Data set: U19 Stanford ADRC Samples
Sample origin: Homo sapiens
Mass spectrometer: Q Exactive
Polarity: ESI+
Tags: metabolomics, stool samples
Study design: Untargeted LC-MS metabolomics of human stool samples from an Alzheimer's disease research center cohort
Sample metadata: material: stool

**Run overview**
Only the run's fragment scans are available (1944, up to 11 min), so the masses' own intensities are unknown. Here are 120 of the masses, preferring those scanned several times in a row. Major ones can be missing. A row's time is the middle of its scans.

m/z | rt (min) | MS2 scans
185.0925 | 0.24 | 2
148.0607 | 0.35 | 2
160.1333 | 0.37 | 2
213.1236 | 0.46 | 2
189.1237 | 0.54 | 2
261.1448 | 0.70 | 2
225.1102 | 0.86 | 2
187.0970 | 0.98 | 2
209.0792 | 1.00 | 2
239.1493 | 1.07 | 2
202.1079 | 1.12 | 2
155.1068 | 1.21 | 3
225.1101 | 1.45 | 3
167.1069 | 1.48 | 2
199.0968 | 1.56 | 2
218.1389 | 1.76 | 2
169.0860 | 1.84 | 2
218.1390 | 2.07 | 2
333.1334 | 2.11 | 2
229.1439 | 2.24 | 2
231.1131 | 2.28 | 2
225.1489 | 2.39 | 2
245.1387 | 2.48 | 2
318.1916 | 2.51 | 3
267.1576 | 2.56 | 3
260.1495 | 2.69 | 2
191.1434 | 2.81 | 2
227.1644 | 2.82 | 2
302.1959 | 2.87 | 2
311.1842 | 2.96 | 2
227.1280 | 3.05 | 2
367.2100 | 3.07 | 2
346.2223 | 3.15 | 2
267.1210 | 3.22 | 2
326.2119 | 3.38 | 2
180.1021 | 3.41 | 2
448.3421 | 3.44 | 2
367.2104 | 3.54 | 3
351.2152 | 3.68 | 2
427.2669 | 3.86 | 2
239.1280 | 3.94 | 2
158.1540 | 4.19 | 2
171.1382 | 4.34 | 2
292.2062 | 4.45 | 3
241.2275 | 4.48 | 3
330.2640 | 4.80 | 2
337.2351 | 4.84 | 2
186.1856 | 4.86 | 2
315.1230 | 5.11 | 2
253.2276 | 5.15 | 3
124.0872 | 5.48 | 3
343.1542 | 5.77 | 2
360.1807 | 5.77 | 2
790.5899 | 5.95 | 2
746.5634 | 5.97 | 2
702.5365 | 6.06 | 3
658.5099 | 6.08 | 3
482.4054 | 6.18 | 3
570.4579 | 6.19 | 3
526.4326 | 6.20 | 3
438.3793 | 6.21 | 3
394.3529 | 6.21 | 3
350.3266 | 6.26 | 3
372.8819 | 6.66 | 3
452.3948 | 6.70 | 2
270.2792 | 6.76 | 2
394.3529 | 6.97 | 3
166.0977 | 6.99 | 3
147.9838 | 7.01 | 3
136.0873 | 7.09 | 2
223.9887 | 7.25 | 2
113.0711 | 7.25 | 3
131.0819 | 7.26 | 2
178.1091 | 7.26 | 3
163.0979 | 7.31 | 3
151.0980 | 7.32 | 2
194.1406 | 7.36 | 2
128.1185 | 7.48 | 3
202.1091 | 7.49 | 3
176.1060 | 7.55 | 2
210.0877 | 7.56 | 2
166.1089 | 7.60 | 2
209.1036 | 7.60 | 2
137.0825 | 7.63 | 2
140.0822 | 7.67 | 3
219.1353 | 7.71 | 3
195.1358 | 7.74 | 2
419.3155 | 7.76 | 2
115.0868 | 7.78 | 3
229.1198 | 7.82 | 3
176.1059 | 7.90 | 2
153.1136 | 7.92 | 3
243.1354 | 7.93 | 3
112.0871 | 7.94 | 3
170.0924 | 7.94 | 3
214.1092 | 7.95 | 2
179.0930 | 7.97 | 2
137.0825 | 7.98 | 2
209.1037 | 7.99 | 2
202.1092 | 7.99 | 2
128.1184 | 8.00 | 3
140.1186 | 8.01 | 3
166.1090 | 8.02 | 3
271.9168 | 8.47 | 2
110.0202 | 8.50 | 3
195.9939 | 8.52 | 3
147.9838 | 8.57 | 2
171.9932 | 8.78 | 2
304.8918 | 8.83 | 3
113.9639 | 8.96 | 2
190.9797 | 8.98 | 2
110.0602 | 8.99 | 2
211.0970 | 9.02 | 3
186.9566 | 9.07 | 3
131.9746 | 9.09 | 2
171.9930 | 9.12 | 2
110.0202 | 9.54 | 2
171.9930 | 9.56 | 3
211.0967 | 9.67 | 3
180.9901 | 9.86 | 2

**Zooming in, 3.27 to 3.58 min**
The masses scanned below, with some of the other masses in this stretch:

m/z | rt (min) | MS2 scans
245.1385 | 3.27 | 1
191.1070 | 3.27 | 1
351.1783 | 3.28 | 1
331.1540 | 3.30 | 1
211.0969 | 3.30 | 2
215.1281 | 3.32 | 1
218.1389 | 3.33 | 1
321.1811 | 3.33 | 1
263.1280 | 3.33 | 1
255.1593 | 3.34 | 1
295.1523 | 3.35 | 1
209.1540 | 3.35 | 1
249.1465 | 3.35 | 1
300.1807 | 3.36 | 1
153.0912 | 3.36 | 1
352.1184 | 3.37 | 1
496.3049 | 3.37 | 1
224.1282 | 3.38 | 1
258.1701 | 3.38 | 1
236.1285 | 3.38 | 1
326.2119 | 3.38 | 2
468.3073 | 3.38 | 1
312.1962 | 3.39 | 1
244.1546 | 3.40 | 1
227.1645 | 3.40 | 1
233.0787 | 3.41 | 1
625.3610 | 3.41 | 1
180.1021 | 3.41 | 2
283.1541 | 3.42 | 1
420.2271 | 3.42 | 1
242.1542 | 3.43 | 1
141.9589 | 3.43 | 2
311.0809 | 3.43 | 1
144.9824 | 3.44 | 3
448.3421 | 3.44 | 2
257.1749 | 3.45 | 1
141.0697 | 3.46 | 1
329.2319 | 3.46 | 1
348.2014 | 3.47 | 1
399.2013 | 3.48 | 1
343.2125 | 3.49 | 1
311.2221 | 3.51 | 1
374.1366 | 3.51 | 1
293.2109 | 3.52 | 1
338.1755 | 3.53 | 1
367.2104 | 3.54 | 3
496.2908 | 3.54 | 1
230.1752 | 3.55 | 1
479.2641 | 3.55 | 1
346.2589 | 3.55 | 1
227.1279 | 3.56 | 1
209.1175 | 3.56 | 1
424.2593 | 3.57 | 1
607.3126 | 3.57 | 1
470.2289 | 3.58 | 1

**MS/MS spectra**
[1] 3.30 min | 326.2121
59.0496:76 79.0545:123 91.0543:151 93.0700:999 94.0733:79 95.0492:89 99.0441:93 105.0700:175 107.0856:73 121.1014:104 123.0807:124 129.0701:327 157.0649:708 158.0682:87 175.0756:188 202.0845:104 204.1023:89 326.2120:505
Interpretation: The ion is C21H28NO2+. Estimated probability 1.00.
Assigned peaks: 59.0496 = C3H7O+; 79.0545 = C6H7+; 91.0543 = C7H7+; 93.0700 = C7H9+; 95.0492 = C6H7O+; 99.0441 = C5H7O2+; 105.0700 = C8H9+; 107.0856 = C8H11+; 121.1014 = C9H13+; 123.0807 = C8H11O+; 129.0701 = C10H9+; 157.0649 = C11H9O+; 175.0756 = C11H11O2+; 204.1023 = C12H14NO2+; 326.2120 = C21H28NO2+ precursor

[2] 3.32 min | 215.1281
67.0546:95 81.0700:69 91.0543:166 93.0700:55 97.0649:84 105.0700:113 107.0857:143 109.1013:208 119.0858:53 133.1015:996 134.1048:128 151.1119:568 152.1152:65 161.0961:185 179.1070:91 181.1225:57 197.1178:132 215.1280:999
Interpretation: A weak lead: FA 11:2;O2, C11H18O4, [M+H]+. Estimated probability 0.63.
Assigned peaks: 67.0546 = C5H7+; 81.0700 = C6H9+; 91.0543 = C7H7+; 93.0700 = C7H9+; 97.0649 = C6H9O+; 105.0700 = C8H9+; 107.0857 = C8H11+; 109.1013 = C8H13+; 119.0858 = C9H11+; 133.1015 = C10H13+; 151.1119 = C10H15O+; 161.0961 = C11H13O+; 179.1070 = C11H15O2+; 197.1178 = C11H17O3+; 215.1280 = C11H19O4+ precursor

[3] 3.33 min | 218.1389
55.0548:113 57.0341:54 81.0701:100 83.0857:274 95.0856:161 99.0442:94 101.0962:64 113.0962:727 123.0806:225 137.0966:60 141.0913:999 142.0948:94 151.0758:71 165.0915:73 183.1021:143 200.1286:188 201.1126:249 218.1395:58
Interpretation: The ion is C10H20NO4+. Estimated probability 1.00.
Assigned peaks: 55.0548 = C4H7+; 57.0341 = C3H5O+; 81.0701 = C6H9+; 83.0857 = C6H11+; 95.0856 = C7H11+; 99.0442 = C5H7O2+; 101.0962 = C6H13O+; 113.0962 = C7H13O+; 123.0806 = C8H11O+; 137.0966 = C9H13O+; 141.0913 = C8H13O2+; 151.0758 = C9H11O2+; 165.0915 = C10H13O2+; 183.1021 = C10H15O3+; 200.1286 = C10H18NO3+; 201.1126 = C10H17O4+; 218.1395 = C10H20NO4+ precursor

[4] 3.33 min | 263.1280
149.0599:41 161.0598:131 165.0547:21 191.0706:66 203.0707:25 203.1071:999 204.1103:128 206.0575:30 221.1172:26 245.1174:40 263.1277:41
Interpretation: The ion is C15H19O4+. Estimated probability 1.00.
Assigned peaks: 149.0599 = C9H9O2+; 161.0598 = C10H9O2+; 191.0706 = C11H11O3+; 203.1071 = C13H15O2+; 263.1277 = C15H19O4+ precursor

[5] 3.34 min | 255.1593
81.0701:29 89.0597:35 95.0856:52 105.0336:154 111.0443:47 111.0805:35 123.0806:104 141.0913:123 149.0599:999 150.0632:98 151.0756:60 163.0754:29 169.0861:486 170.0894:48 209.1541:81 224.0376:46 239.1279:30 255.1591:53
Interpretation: Ion C14H23O4+, likely [M+H]+ of C14H22O4; structure open. Some main peaks are unassigned, so the spectrum may be mixed.

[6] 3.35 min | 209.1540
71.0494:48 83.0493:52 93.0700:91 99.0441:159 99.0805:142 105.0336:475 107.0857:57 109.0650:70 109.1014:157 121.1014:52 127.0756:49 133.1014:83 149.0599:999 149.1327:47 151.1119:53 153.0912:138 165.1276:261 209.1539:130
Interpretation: Ion C13H21O2+, likely [M+H]+ of C13H20O2; structure open. Estimated probability 0.89.
Assigned peaks: 71.0494 = C4H7O+; 83.0493 = C5H7O+; 93.0700 = C7H9+; 99.0441 = C5H7O2+; 99.0805 = C6H11O+; 105.0336 = C7H5O+; 107.0857 = C8H11+; 109.0650 = C7H9O+; 109.1014 = C8H13+; 121.1014 = C9H13+; 127.0756 = C7H11O2+; 133.1014 = C10H13+; 149.1327 = C11H17+; 151.1119 = C10H15O+; 153.0912 = C9H13O2+; 165.1276 = C11H17O+; 209.1539 = C13H21O2+ precursor

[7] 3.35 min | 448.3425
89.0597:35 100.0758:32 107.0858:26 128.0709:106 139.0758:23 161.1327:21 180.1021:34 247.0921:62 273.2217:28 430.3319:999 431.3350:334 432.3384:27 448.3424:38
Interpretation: The ion is C27H46NO4+. Estimated probability 1.00.
Assigned peaks: 128.0709 = C6H10NO2+; 430.3319 = C27H44NO3+; 448.3424 = C27H46NO4+ precursor

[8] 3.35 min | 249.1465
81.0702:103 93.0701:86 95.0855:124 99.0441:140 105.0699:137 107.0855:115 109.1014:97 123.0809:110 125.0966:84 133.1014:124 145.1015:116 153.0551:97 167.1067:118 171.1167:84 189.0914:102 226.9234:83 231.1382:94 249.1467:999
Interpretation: Ion C13H22NaO3+, likely [M+Na]+ of C13H22O3; structure open. Another ion of the same compound would help confirm this. Estimated probability 0.89.
Assigned peaks: 81.0702 = C6H9+; 93.0701 = C7H9+; 95.0855 = C7H11+; 99.0441 = C5H7O2+; 105.0699 = C8H9+; 107.0855 = C8H11+; 109.1014 = C8H13+; 123.0809 = C8H11O+; 125.0966 = C8H13O+; 133.1014 = C10H13+; 145.1015 = C11H13+; 167.1067 = C10H15O2+; 171.1167 = C13H15+; 249.1467 = C13H22NaO3+ precursor

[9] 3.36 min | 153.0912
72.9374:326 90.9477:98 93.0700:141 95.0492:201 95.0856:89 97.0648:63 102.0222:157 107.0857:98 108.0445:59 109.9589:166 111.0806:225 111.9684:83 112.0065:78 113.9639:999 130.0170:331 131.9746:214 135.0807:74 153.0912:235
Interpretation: The ion is C9H13O2+. A better scan would help confirm this. Some main peaks are unassigned, so the spectrum may be mixed.

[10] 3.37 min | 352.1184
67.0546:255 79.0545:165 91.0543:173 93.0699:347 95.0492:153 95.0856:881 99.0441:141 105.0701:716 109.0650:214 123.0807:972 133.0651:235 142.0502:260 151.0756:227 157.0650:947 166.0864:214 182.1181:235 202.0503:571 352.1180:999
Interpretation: C20H18NO5+ fits the precursor's mass; [M+H]+ of C20H17NO5. Structure not assigned.
Assigned peaks: 67.0546 = C5H7+; 79.0545 = C6H7+; 91.0543 = C7H7+; 93.0699 = C7H9+; 95.0492 = C6H7O+; 95.0856 = C7H11+; 99.0441 = C5H7O2+; 105.0701 = C8H9+; 109.0650 = C7H9O+; 123.0807 = C8H11O+; 133.0651 = C9H9O+; 142.0502 = C6H8NO3+; 151.0756 = C9H11O2+; 157.0650 = C11H9O+; 166.0864 = C9H12NO2+; 202.0503 = C11H8NO3+; 352.1180 = C20H18NO5+ precursor

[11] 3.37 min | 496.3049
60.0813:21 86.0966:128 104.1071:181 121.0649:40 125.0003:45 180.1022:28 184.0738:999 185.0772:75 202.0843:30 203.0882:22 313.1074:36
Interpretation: Lipid PC 15:0 (C23H46NO8P, [M+H]+); chains and positions are not fixed. Estimated probability 0.92.
Assigned peaks: 86.0966 = C5H12N+; 104.1071 = C5H14NO+; 125.0003 = C2H6O4P+; 184.0738 = C5H15NO4P+

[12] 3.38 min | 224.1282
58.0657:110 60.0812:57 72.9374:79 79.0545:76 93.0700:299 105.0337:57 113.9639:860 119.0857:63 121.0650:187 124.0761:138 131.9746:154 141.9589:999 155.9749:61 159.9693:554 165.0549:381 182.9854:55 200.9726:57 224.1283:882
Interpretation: The ion is C12H18NO3+. A better scan would help confirm this. Some main peaks are unassigned, so the spectrum may be mixed.

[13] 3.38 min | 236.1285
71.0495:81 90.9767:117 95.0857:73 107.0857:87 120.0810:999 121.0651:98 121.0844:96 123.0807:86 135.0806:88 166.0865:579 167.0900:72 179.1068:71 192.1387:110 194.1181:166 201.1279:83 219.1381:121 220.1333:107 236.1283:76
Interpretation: Formula C13H17NO3, ion [M+H]+. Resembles Phe-C4:0 (C(CC)C(=O)NC(Cc1ccccc1)C(=O)O) but not peak for peak; possibly an isomer.
Assigned peaks: 71.0495 = C4H7O+; 95.0857 = C7H11+; 107.0857 = C8H11+; 120.0810 = C8H10N+; 121.0651 = C8H9O+; 123.0807 = C8H11O+; 135.0806 = C9H11O+; 166.0865 = C9H12NO2+; 236.1283 = C13H18NO3+ precursor

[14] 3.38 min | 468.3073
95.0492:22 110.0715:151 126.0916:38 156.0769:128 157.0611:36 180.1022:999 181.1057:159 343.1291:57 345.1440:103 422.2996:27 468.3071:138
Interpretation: Tentative composition C24H42N3O6+. Estimated probability 0.60.
Chance of each structure: O=C1OCCCCCCCCOC(=O)C2CCCN2C(=O)CCCCC(=O)N2CCCC12 as [M+NH4]+: 10%; O=C1CCCCC(=O)N2CCCC2C(=O)OCCCC=CCCCOC(=O)CCCCN1 as [M+NH4]+: 7%; CCC(COC(=O)CCN1CC1C)(COC(=O)CCN1CC1C)COC(=O)CCN1CC1C as [M+H]+: 4%; not listed: 79%
Assigned peaks: 110.0715 = C5H8N3+; 156.0769 = C6H10N3O2+; 180.1022 = C10H14NO2+; 468.3071 = C24H42N3O6+ precursor

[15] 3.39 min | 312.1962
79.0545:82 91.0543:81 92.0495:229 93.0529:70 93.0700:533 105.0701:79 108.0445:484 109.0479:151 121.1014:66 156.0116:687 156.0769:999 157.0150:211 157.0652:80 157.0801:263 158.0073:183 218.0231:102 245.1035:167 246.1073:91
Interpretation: The ion is C20H26NO2+. A better scan would help confirm this.

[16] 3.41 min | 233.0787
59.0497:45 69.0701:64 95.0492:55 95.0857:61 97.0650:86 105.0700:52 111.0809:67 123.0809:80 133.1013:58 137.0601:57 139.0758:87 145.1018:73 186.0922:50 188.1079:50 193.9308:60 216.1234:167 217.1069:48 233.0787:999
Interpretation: Tentative composition C11H14NaO4+. Estimated probability 0.69.
Chance of each structure for C11H14O4 [M+Na]+: Dimethyl carbate, COC(=O)C1C2C=CC(C2)C1C(=O)OC: 32%; not listed: 68%
Assigned peaks: 59.0497 = C3H7O+; 69.0701 = C5H9+; 95.0492 = C6H7O+; 95.0857 = C7H11+; 97.0650 = C6H9O+; 105.0700 = C8H9+; 111.0809 = C7H11O+; 123.0809 = C8H11O+; 137.0601 = C8H9O2+; 139.0758 = C8H11O2+; 233.0787 = C11H14NaO4+ precursor

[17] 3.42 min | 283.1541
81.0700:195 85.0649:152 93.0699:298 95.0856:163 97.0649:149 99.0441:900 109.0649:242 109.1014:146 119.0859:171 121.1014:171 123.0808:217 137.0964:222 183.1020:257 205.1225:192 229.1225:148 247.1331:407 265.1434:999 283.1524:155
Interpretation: The ion is C15H23O5+. Estimated probability 1.00.
Assigned peaks: 81.0700 = C6H9+; 85.0649 = C5H9O+; 93.0699 = C7H9+; 95.0856 = C7H11+; 97.0649 = C6H9O+; 99.0441 = C5H7O2+; 109.0649 = C7H9O+; 109.1014 = C8H13+; 119.0859 = C9H11+; 121.1014 = C9H13+; 123.0808 = C8H11O+; 137.0964 = C9H13O+; 183.1020 = C10H15O3+; 205.1225 = C13H17O2+; 229.1225 = C15H17O2+; 247.1331 = C15H19O3+; 265.1434 = C15H21O4+; 283.1524 = C15H23O5+ precursor

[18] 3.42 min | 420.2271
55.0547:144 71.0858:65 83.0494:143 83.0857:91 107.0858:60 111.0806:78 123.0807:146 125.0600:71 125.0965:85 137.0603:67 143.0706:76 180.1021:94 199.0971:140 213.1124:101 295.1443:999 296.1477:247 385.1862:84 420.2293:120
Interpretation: Tentative composition C25H30N3O3+. A better scan would help confirm this. Estimated probability 0.64.
Assigned peaks: 55.0547 = C4H7+; 71.0858 = C5H11+; 83.0494 = C5H7O+; 83.0857 = C6H11+; 107.0858 = C8H11+; 111.0806 = C7H11O+; 123.0807 = C8H11O+; 125.0600 = C7H9O2+; 125.0965 = C8H13O+; 137.0603 = C8H9O2+; 143.0706 = C7H11O3+; 180.1021 = C10H14NO2+; 295.1443 = C18H19N2O2+; 420.2293 = C25H30N3O3+ precursor

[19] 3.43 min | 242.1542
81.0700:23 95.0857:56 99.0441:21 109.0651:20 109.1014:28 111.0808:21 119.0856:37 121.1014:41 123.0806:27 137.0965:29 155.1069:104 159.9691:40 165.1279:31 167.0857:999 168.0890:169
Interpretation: The ion is C16H20NO+. Estimated probability 0.97.
Assigned peaks: 95.0857 = C7H11+; 121.1014 = C9H13+; 167.0857 = C13H11+

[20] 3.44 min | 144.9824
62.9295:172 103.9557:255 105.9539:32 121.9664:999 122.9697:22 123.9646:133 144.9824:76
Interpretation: Likely inorganic or metal-containing ion. Estimated probability 0.80.

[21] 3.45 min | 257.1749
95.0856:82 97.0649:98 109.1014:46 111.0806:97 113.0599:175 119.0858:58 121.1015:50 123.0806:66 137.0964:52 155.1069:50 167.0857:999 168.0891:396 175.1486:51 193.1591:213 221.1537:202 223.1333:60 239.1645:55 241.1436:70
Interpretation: The ion is C14H25O4+. Some main peaks are unassigned, so the spectrum may be mixed.

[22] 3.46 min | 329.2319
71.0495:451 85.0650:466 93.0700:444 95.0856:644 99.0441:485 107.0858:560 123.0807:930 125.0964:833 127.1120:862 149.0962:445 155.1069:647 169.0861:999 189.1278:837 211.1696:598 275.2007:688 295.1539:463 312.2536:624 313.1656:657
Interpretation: Ion C18H33O5+, likely [M+H]+ of C18H32O5; structure open. Estimated probability 0.82.
Assigned peaks: 71.0495 = C4H7O+; 85.0650 = C5H9O+; 93.0700 = C7H9+; 95.0856 = C7H11+; 99.0441 = C5H7O2+; 107.0858 = C8H11+; 123.0807 = C8H11O+; 125.0964 = C8H13O+; 127.1120 = C8H15O+; 149.0962 = C10H13O+; 155.1069 = C9H15O2+; 169.0861 = C9H13O3+; 211.1696 = C13H23O2+; 275.2007 = C18H27O2+

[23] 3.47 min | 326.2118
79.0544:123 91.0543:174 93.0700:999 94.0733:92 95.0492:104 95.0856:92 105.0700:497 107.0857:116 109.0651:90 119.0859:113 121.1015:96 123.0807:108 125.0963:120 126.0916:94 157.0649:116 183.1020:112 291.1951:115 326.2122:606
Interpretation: The ion is C21H28NO2+. Estimated probability 0.96.
Assigned peaks: 79.0544 = C6H7+; 91.0543 = C7H7+; 93.0700 = C7H9+; 95.0492 = C6H7O+; 95.0856 = C7H11+; 105.0700 = C8H9+; 107.0857 = C8H11+; 109.0651 = C7H9O+; 119.0859 = C9H11+; 121.1015 = C9H13+; 123.0807 = C8H11O+; 125.0963 = C8H13O+; 126.0916 = C7H12NO+; 157.0649 = C11H9O+; 326.2122 = C21H28NO2+ precursor

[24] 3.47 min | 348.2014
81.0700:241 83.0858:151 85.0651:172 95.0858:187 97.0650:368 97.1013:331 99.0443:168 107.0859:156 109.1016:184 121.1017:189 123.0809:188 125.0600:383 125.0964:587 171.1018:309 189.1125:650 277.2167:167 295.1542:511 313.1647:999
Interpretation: Tentative composition C16H30NO7+.
Assigned peaks: 81.0700 = C6H9+; 83.0858 = C6H11+; 85.0651 = C5H9O+; 95.0858 = C7H11+; 97.0650 = C6H9O+; 97.1013 = C7H13+; 99.0443 = C5H7O2+; 107.0859 = C8H11+; 109.1016 = C8H13+; 121.1017 = C9H13+; 123.0809 = C8H11O+; 125.0600 = C7H9O2+; 125.0964 = C8H13O+; 171.1018 = C9H15O3+; 189.1125 = C9H17O4+; 295.1542 = C16H23O5+; 313.1647 = C16H25O6+

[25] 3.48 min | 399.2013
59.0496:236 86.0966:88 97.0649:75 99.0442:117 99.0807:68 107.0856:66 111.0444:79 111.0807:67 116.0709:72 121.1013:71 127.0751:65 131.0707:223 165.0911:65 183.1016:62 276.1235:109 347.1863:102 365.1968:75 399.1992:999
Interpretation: Small ions: 131.0707 C6H11O3+, 121.1013 C9H13+, 116.0709 C5H10NO2+, 111.0807 C7H11O+, 111.0444 C6H7O2+, 107.0856 C8H11+, 99.0807 C6H11O+, 99.0442 C5H7O2+, 97.0649 C6H9O+, 86.0966 C5H12N+, 59.0496 C3H7O+. Commonly read as 86.0966 (leucine or isoleucine immonium), though other structures fit.

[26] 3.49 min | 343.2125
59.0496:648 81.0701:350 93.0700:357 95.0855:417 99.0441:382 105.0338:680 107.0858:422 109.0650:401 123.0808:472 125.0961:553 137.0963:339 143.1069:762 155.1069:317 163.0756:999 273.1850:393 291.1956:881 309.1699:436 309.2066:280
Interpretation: Tentative composition C18H31O6+. A better scan would help confirm this. Estimated probability 0.76.
Assigned peaks: 59.0496 = C3H7O+; 81.0701 = C6H9+; 93.0700 = C7H9+; 95.0855 = C7H11+; 99.0441 = C5H7O2+; 105.0338 = C7H5O+; 107.0858 = C8H11+; 109.0650 = C7H9O+; 123.0808 = C8H11O+; 125.0961 = C8H13O+; 137.0963 = C9H13O+; 143.1069 = C8H15O2+; 155.1069 = C9H15O2+; 163.0756 = C10H11O2+; 309.1699 = C17H25O5+

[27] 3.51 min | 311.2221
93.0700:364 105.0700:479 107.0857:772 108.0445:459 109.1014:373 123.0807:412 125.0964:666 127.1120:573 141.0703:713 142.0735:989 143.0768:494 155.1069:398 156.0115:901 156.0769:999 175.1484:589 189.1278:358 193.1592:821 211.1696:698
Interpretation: Comes out with scan 22, and the two masses fit one molecule, C18H32O5, as [M+H]+ there and [M+H-H2O]+ here. That would make the ion C18H31O4+.
Assigned peaks: 93.0700 = C7H9+; 105.0700 = C8H9+; 107.0857 = C8H11+; 109.1014 = C8H13+; 123.0807 = C8H11O+; 125.0964 = C8H13O+; 127.1120 = C8H15O+; 141.0703 = C11H9+; 155.1069 = C9H15O2+; 175.1484 = C13H19+; 193.1592 = C13H21O+; 211.1696 = C13H23O2+

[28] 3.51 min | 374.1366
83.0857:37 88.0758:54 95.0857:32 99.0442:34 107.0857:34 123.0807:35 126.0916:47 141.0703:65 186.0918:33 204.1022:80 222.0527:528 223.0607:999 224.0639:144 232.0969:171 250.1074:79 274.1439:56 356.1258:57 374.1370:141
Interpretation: Formula candidates: C16H25NO7P+, score 0.84; C21H21NNaO4+, score 0.13. If right, neutral C16H24NO7P, [M+H]+. Under C16H25NO7P+: fragment formulas: 356.1258 C16H23NO6P+, 274.1439 C16H20NO3+, 250.1074 C13H16NO4+, 232.0969 C13H14NO3+, 222.0527 C7H13NO5P+, 204.1022 C12H14NO2+, 141.0703 C11H9+, 126.0916 C7H12NO+, 88.0758 C4H10NO+.

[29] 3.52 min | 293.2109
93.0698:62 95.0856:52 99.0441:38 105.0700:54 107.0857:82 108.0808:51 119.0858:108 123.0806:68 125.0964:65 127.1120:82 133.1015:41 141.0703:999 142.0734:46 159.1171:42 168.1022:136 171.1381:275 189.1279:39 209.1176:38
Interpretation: The ion is C18H29O3+. Estimated probability 0.99.
Assigned peaks: 93.0698 = C7H9+; 95.0856 = C7H11+; 105.0700 = C8H9+; 107.0857 = C8H11+; 119.0858 = C9H11+; 123.0806 = C8H11O+; 125.0964 = C8H13O+; 127.1120 = C8H15O+; 133.1015 = C10H13+; 141.0703 = C11H9+; 159.1171 = C12H15+; 171.1381 = C10H19O2+

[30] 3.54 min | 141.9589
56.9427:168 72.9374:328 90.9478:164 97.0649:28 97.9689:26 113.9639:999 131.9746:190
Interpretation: Likely inorganic or metal-containing ion. Estimated probability 0.80.

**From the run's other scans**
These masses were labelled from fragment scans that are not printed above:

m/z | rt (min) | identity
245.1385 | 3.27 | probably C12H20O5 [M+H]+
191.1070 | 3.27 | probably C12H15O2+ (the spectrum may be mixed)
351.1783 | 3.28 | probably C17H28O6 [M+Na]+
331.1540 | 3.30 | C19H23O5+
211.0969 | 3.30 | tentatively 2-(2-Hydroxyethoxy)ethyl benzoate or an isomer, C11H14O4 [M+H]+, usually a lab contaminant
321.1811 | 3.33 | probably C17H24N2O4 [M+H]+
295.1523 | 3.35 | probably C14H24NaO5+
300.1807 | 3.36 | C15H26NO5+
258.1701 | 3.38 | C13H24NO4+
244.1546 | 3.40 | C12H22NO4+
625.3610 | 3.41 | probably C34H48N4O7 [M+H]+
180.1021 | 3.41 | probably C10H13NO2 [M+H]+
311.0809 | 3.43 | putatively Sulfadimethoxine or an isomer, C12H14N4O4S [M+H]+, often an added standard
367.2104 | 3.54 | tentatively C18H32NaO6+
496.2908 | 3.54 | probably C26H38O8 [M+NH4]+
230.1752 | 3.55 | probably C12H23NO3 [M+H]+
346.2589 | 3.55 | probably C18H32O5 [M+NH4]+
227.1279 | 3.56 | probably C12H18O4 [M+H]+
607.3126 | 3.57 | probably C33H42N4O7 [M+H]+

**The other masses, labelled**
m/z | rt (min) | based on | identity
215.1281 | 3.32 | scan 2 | tentatively FA 11:2;O2, C11H18O4 [M+H]+
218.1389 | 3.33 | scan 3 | C10H20NO4+
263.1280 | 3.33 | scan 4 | C15H19O4+
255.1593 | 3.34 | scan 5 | probably C14H22O4 [M+H]+ (the spectrum may be mixed)
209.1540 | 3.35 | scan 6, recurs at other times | probably C13H20O2 [M+H]+ (perhaps background, or a peak's tail)
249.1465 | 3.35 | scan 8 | probably C13H22O3 [M+Na]+
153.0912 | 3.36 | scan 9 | probably C9H13O2+ (the spectrum may be mixed)
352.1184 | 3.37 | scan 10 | probably C20H17NO5 [M+H]+
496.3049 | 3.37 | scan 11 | PC 15:0, C23H46NO8P [M+H]+
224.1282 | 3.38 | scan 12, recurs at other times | probably C12H18NO3+ (the spectrum may be mixed) (perhaps background, or a peak's tail)
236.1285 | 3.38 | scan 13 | tentatively Phe-C4:0 or an isomer, C13H17NO3 [M+H]+
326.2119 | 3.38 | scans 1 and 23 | C21H28NO2+
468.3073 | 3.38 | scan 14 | tentatively C24H42N3O6+
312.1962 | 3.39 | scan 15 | probably C20H26NO2+
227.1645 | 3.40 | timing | probably [M+H]+ of the molecule that gives 249.1465 (C13H22O3)
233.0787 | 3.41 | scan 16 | tentatively C11H14NaO4+
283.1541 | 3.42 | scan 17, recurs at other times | C15H23O5+ (perhaps background, or a peak's tail)
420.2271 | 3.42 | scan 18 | tentatively C25H30N3O3+
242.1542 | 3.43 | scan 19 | C16H20NO+
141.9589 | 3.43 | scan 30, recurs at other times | probably an inorganic or metal-containing ion (perhaps background, or a peak's tail)
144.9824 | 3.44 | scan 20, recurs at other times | probably an inorganic or metal-containing ion (perhaps background, or a peak's tail)
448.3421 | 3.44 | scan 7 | C27H46NO4+
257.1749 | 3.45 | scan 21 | probably C14H25O4+ (the spectrum may be mixed)
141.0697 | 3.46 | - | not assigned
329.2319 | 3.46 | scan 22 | probably C18H32O5 [M+H]+
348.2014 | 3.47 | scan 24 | tentatively C16H30NO7+
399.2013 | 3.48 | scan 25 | not assigned
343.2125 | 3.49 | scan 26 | tentatively C18H31O6+
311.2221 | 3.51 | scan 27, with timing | probably [M+H-H2O]+ of the molecule that gives 329.2319 (C18H32O5)
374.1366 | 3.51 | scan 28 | not assigned
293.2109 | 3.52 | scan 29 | C18H29O3+
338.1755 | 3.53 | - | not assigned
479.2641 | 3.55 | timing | probably [M+H]+ of the molecule that gives 496.2908 (C26H38O8)
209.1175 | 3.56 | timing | probably [M+H-H2O]+ of the molecule that gives 227.1279 (C12H18O4)
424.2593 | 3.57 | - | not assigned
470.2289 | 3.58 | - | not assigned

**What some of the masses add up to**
- At 3.35 min, 2 masses probably come from one molecule, C13H22O3: 249.1465 [M+Na]+ and 227.1645 [M+H]+.
- At 3.46 min, 2 masses probably come from one molecule, C18H32O5: 329.2319 [M+H]+ and 311.2221 [M+H-H2O]+.
- At 3.54 min, 2 masses probably come from one molecule, C26H38O8: 496.2908 [M+NH4]+ and 479.2641 [M+H]+.
- At 3.56 min, 2 masses probably come from one molecule, C12H18O4: 227.1279 [M+H]+ and 209.1175 [M+H-H2O]+.